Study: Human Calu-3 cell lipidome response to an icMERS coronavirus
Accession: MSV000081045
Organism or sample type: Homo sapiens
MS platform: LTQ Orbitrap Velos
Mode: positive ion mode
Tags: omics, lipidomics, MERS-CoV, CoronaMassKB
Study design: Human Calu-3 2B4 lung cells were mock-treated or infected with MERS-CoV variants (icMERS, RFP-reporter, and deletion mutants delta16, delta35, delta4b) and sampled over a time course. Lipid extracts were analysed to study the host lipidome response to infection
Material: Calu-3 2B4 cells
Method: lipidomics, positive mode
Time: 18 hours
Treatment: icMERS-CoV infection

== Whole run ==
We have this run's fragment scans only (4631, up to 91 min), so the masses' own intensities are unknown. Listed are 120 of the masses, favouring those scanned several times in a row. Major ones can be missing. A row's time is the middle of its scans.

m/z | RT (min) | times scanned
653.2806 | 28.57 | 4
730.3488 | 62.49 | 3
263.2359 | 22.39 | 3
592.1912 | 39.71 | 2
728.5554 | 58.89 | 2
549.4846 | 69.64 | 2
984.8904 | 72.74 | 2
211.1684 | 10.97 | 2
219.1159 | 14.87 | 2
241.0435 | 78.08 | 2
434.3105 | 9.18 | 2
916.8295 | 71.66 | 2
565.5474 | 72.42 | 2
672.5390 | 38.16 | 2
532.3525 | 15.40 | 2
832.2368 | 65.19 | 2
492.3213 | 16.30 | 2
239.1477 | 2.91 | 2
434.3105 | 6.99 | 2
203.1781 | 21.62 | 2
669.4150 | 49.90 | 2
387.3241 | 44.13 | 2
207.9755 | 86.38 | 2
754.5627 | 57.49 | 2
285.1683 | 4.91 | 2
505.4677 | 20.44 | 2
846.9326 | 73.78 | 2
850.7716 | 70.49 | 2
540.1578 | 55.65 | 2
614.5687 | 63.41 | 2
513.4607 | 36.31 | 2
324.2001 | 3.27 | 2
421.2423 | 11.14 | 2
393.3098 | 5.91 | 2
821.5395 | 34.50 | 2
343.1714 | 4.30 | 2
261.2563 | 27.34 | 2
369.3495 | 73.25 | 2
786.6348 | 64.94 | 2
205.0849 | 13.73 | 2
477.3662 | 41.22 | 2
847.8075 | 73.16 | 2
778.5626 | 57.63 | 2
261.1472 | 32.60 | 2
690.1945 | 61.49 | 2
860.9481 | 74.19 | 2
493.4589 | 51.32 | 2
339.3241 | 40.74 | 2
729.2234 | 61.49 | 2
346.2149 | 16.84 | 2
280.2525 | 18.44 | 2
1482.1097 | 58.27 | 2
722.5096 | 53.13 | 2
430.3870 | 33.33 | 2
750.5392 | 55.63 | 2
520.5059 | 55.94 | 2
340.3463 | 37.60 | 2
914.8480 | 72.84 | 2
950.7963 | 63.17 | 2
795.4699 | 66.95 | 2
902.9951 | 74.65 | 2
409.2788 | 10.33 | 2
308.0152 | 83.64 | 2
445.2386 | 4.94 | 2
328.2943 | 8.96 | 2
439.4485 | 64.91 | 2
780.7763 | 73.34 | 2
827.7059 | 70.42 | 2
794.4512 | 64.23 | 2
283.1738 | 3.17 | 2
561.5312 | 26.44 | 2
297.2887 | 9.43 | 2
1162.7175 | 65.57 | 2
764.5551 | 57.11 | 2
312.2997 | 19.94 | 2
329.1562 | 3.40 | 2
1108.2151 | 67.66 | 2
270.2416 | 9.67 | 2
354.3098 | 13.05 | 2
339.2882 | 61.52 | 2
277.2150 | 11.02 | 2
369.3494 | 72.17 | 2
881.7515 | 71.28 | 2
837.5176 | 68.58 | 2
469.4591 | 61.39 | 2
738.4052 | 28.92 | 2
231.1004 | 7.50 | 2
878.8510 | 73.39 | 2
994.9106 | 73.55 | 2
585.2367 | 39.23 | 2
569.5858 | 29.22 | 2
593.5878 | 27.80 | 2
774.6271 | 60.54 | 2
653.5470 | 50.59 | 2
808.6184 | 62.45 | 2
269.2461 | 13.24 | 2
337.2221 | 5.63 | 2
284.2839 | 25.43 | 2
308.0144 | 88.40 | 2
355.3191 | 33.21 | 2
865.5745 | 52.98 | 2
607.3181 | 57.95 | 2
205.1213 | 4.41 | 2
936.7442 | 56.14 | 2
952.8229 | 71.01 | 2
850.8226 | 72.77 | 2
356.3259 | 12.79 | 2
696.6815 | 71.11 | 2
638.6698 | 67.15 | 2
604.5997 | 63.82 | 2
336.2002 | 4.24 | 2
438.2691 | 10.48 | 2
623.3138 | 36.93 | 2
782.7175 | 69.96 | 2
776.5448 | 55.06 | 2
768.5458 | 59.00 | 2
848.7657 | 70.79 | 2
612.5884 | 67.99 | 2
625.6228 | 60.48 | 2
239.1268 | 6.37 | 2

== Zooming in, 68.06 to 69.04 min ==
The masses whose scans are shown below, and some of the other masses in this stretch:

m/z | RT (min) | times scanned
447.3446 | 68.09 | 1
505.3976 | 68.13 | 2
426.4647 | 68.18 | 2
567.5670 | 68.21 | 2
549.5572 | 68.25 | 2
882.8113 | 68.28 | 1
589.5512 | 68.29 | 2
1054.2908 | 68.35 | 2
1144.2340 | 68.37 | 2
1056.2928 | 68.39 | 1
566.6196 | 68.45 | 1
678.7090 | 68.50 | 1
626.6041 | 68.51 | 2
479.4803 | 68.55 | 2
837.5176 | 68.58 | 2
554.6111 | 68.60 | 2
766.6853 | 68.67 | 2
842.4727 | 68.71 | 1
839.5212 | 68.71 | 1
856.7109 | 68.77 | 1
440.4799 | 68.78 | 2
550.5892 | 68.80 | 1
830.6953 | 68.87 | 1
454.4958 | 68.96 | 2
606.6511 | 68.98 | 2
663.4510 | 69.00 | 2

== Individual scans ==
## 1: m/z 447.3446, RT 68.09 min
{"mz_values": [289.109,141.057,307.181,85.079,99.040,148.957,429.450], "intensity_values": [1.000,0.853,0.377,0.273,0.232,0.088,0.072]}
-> Ion formula probably C28H47O4+. A better scan would help confirm this. Some main peaks are unassigned, so the spectrum may be mixed.

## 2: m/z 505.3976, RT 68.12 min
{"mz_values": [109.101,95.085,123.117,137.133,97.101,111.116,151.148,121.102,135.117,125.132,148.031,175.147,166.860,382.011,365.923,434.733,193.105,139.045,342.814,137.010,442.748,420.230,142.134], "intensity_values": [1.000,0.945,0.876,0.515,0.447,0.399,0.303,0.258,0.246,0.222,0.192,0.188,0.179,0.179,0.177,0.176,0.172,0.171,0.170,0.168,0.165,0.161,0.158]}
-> By mass alone: 151.148 C11H19+, 142.134 C7H16N3+, 137.133 C10H17+, 135.117 C10H15+, 125.132 C9H17+, 123.117 C9H15+, 111.116 C8H15+, 109.101 C8H13+, 97.101 C7H13+, 95.085 C7H11+. Candidate ion formulas, none certain: C30H53N2O4+, score 0.43.

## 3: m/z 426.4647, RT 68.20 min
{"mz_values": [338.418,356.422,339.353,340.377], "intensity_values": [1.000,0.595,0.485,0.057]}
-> Ion formula C28H60NO+; adduct and structure open. A better scan would help confirm this. Some main peaks are unassigned, so the spectrum may be mixed.

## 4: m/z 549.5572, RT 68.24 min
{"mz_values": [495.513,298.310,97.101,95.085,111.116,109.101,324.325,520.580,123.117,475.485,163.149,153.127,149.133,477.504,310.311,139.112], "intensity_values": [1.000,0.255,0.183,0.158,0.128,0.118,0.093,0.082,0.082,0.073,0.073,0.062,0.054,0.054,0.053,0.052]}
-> Ion formula probably C37H73O2+.
Annotated peaks:
- 95.085: C7H11+
- 97.101: C7H13+
- 109.101: C8H13+
- 111.116: C8H15+
- 123.117: C9H15+
- 139.112: C9H15O+
- 149.133: C11H17+
- 153.127: C10H17O+
- 163.149: C12H19+
- 475.485: C33H63O+
- 477.504: C33H65O+
- 495.513: C33H67O2+

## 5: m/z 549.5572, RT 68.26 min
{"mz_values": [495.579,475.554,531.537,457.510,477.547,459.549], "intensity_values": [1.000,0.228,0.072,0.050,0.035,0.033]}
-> Ion formula probably C37H73O2+. A better scan would help confirm this. Some main peaks are unassigned, so the spectrum may be mixed.

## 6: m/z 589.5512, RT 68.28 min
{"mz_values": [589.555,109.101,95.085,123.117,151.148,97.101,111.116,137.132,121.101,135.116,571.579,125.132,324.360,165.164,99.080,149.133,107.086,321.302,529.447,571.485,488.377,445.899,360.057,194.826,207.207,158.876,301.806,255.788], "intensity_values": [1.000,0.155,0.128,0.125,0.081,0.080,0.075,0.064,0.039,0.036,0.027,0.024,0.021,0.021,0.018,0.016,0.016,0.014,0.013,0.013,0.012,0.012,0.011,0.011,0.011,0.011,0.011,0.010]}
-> Candidate ion formulas, none certain: C39H73O3+, score 0.61. Assuming C39H73O3+: assigned ions: 165.164 C12H21+, 151.148 C11H19+, 149.133 C11H17+, 137.132 C10H17+, 135.116 C10H15+, 125.132 C9H17+, 123.117 C9H15+, 121.101 C9H13+, 111.116 C8H15+, 109.101 C8H13+, 107.086 C8H11+, 99.080 C6H11O+, 97.101 C7H13+, 95.085 C7H11+.

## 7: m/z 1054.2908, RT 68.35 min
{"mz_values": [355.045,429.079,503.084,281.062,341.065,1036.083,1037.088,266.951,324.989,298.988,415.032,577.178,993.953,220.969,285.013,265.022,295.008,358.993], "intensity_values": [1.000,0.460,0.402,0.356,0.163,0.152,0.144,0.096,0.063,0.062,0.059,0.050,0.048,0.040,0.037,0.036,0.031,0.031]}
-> Reads as siloxane background ion. A better scan would help confirm this.

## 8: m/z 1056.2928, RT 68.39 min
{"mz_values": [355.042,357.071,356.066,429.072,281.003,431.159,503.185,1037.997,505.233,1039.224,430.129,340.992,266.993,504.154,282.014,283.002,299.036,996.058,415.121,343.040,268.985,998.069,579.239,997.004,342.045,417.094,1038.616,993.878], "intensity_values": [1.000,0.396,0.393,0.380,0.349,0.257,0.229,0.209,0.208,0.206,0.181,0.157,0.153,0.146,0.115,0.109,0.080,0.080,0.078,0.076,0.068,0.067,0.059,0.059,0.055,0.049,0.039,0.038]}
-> Reads as siloxane background ion. A better scan would help confirm this.

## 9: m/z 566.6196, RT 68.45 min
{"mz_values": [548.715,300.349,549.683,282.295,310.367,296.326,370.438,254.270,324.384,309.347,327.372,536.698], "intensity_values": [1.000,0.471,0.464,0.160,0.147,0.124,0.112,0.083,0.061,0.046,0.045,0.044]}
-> Ion formula C38H80NO+; adduct and structure open. A better scan would help confirm this.

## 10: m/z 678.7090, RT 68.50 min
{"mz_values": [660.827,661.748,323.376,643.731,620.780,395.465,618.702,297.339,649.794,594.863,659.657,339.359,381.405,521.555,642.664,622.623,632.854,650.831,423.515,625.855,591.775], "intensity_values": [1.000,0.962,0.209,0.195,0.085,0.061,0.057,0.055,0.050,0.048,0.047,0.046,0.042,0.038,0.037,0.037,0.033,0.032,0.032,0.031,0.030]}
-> Reads as inorganic or metal-containing ion.

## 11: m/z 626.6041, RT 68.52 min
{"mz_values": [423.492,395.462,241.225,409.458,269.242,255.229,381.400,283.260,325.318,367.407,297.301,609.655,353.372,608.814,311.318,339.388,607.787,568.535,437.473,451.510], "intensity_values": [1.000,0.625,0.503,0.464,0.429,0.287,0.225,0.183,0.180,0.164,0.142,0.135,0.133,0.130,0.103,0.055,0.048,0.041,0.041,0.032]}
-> Ion formula probably C39H80NO4+.

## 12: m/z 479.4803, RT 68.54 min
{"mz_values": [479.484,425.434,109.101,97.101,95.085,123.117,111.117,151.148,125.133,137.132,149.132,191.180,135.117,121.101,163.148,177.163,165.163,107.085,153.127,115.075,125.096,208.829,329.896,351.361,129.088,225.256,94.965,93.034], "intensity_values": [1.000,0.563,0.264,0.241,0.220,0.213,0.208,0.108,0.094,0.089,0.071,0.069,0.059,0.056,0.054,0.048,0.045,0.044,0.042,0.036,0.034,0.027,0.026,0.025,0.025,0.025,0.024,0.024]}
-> Ion formula probably C32H63O2+.
Annotated peaks:
- 95.085: C7H11+
- 97.101: C7H13+
- 107.085: C8H11+
- 109.101: C8H13+
- 111.117: C8H15+
- 115.075: C6H11O2+
- 121.101: C9H13+
- 123.117: C9H15+
- 125.096: C8H13O+
- 125.133: C9H17+
- 135.117: C10H15+
- 137.132: C10H17+
- 149.132: C11H17+
- 151.148: C11H19+
- 153.127: C10H17O+
- 163.148: C12H19+
- 165.163: C12H21+
- 177.163: C13H21+
- 191.180: C14H23+
- 351.361: C24H47O+
- 425.434: C28H57O2+
- 479.484: C32H63O2+ (precursor)

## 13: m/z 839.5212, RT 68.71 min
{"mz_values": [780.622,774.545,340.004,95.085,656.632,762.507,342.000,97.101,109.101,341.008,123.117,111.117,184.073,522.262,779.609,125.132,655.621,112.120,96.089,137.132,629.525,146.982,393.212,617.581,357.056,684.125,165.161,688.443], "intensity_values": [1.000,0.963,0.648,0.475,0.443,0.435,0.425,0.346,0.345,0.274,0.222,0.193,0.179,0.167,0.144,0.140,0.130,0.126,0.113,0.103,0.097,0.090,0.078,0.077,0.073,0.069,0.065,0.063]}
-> By mass alone: 125.132 C9H17+, 123.117 C9H15+, 111.117 C8H15+, 109.101 C8H13+, 97.101 C7H13+, 95.085 C7H11+.

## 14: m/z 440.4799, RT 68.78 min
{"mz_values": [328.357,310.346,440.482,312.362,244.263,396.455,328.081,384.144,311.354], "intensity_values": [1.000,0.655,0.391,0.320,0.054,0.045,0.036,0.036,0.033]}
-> Ion formula C29H62NO+; adduct and structure open.
Annotated peaks:
- 244.263: C15H34NO+
- 310.346: C21H44N+
- 312.362: C21H46N+
- 328.357: C21H46NO+
- 396.455: C27H58N+
- 440.482: C29H62NO+ (precursor)

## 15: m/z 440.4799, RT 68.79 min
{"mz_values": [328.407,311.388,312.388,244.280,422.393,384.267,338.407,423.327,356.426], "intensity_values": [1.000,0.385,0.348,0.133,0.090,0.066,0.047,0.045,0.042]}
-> Ion formula C29H62NO+; adduct and structure open. A better scan would help confirm this.

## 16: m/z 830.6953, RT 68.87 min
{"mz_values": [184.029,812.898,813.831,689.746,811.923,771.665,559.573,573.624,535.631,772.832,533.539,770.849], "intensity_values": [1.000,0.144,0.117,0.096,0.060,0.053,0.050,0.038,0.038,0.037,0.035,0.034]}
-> Ion formula probably C48H97NO7P+. A better scan would help confirm this.
Annotated peaks:
- 184.029: C8H9O3P+•

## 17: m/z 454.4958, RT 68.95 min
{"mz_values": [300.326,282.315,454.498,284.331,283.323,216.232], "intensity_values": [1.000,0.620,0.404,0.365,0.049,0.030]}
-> Ion C30H64NO+, likely [M]+ of C30H64NO; structure open.
Annotated peaks:
- 282.315: C19H40N+
- 284.331: C19H42N+
- 300.326: C19H42NO+
- 454.498: C30H64NO+ (precursor)

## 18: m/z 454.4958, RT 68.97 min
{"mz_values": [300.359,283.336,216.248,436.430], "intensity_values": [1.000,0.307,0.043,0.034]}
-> Ion formula probably C30H64NO+. Some main peaks are unassigned, so the spectrum may be mixed.

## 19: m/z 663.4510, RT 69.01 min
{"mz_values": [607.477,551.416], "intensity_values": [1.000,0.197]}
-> Ion formula C42H64O4P+; adduct and structure open. A better scan would help confirm this.

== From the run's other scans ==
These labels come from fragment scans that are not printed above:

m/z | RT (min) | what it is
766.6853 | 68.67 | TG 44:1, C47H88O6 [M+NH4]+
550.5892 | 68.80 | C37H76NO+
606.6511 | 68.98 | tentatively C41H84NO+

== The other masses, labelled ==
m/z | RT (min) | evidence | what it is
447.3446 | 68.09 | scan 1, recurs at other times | tentatively C28H47O4+ (the spectrum may be mixed) (perhaps background, or a peak's tail)
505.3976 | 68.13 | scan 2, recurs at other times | unknown (perhaps background, or a peak's tail)
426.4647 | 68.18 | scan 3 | probably C28H60NO+ (the spectrum may be mixed)
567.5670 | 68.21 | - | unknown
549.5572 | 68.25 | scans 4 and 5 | tentatively C37H73O2+
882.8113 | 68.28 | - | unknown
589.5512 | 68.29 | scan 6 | unknown
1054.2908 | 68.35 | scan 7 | probably a siloxane background ion
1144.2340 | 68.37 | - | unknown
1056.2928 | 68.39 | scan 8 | probably a siloxane background ion
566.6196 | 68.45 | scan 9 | probably C38H80NO+
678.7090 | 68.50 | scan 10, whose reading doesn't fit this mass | unknown
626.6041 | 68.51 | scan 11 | tentatively C39H80NO4+
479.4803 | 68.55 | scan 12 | tentatively C32H63O2+
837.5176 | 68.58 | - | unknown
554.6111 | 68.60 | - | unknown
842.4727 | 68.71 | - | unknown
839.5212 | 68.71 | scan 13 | unknown
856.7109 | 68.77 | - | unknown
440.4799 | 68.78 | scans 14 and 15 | C29H62NO+
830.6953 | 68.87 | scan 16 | tentatively C48H97NO7P+
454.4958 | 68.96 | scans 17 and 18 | probably C30H64NO [M]+
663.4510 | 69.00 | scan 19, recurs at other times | probably C42H64O4P+ (perhaps background, or a peak's tail)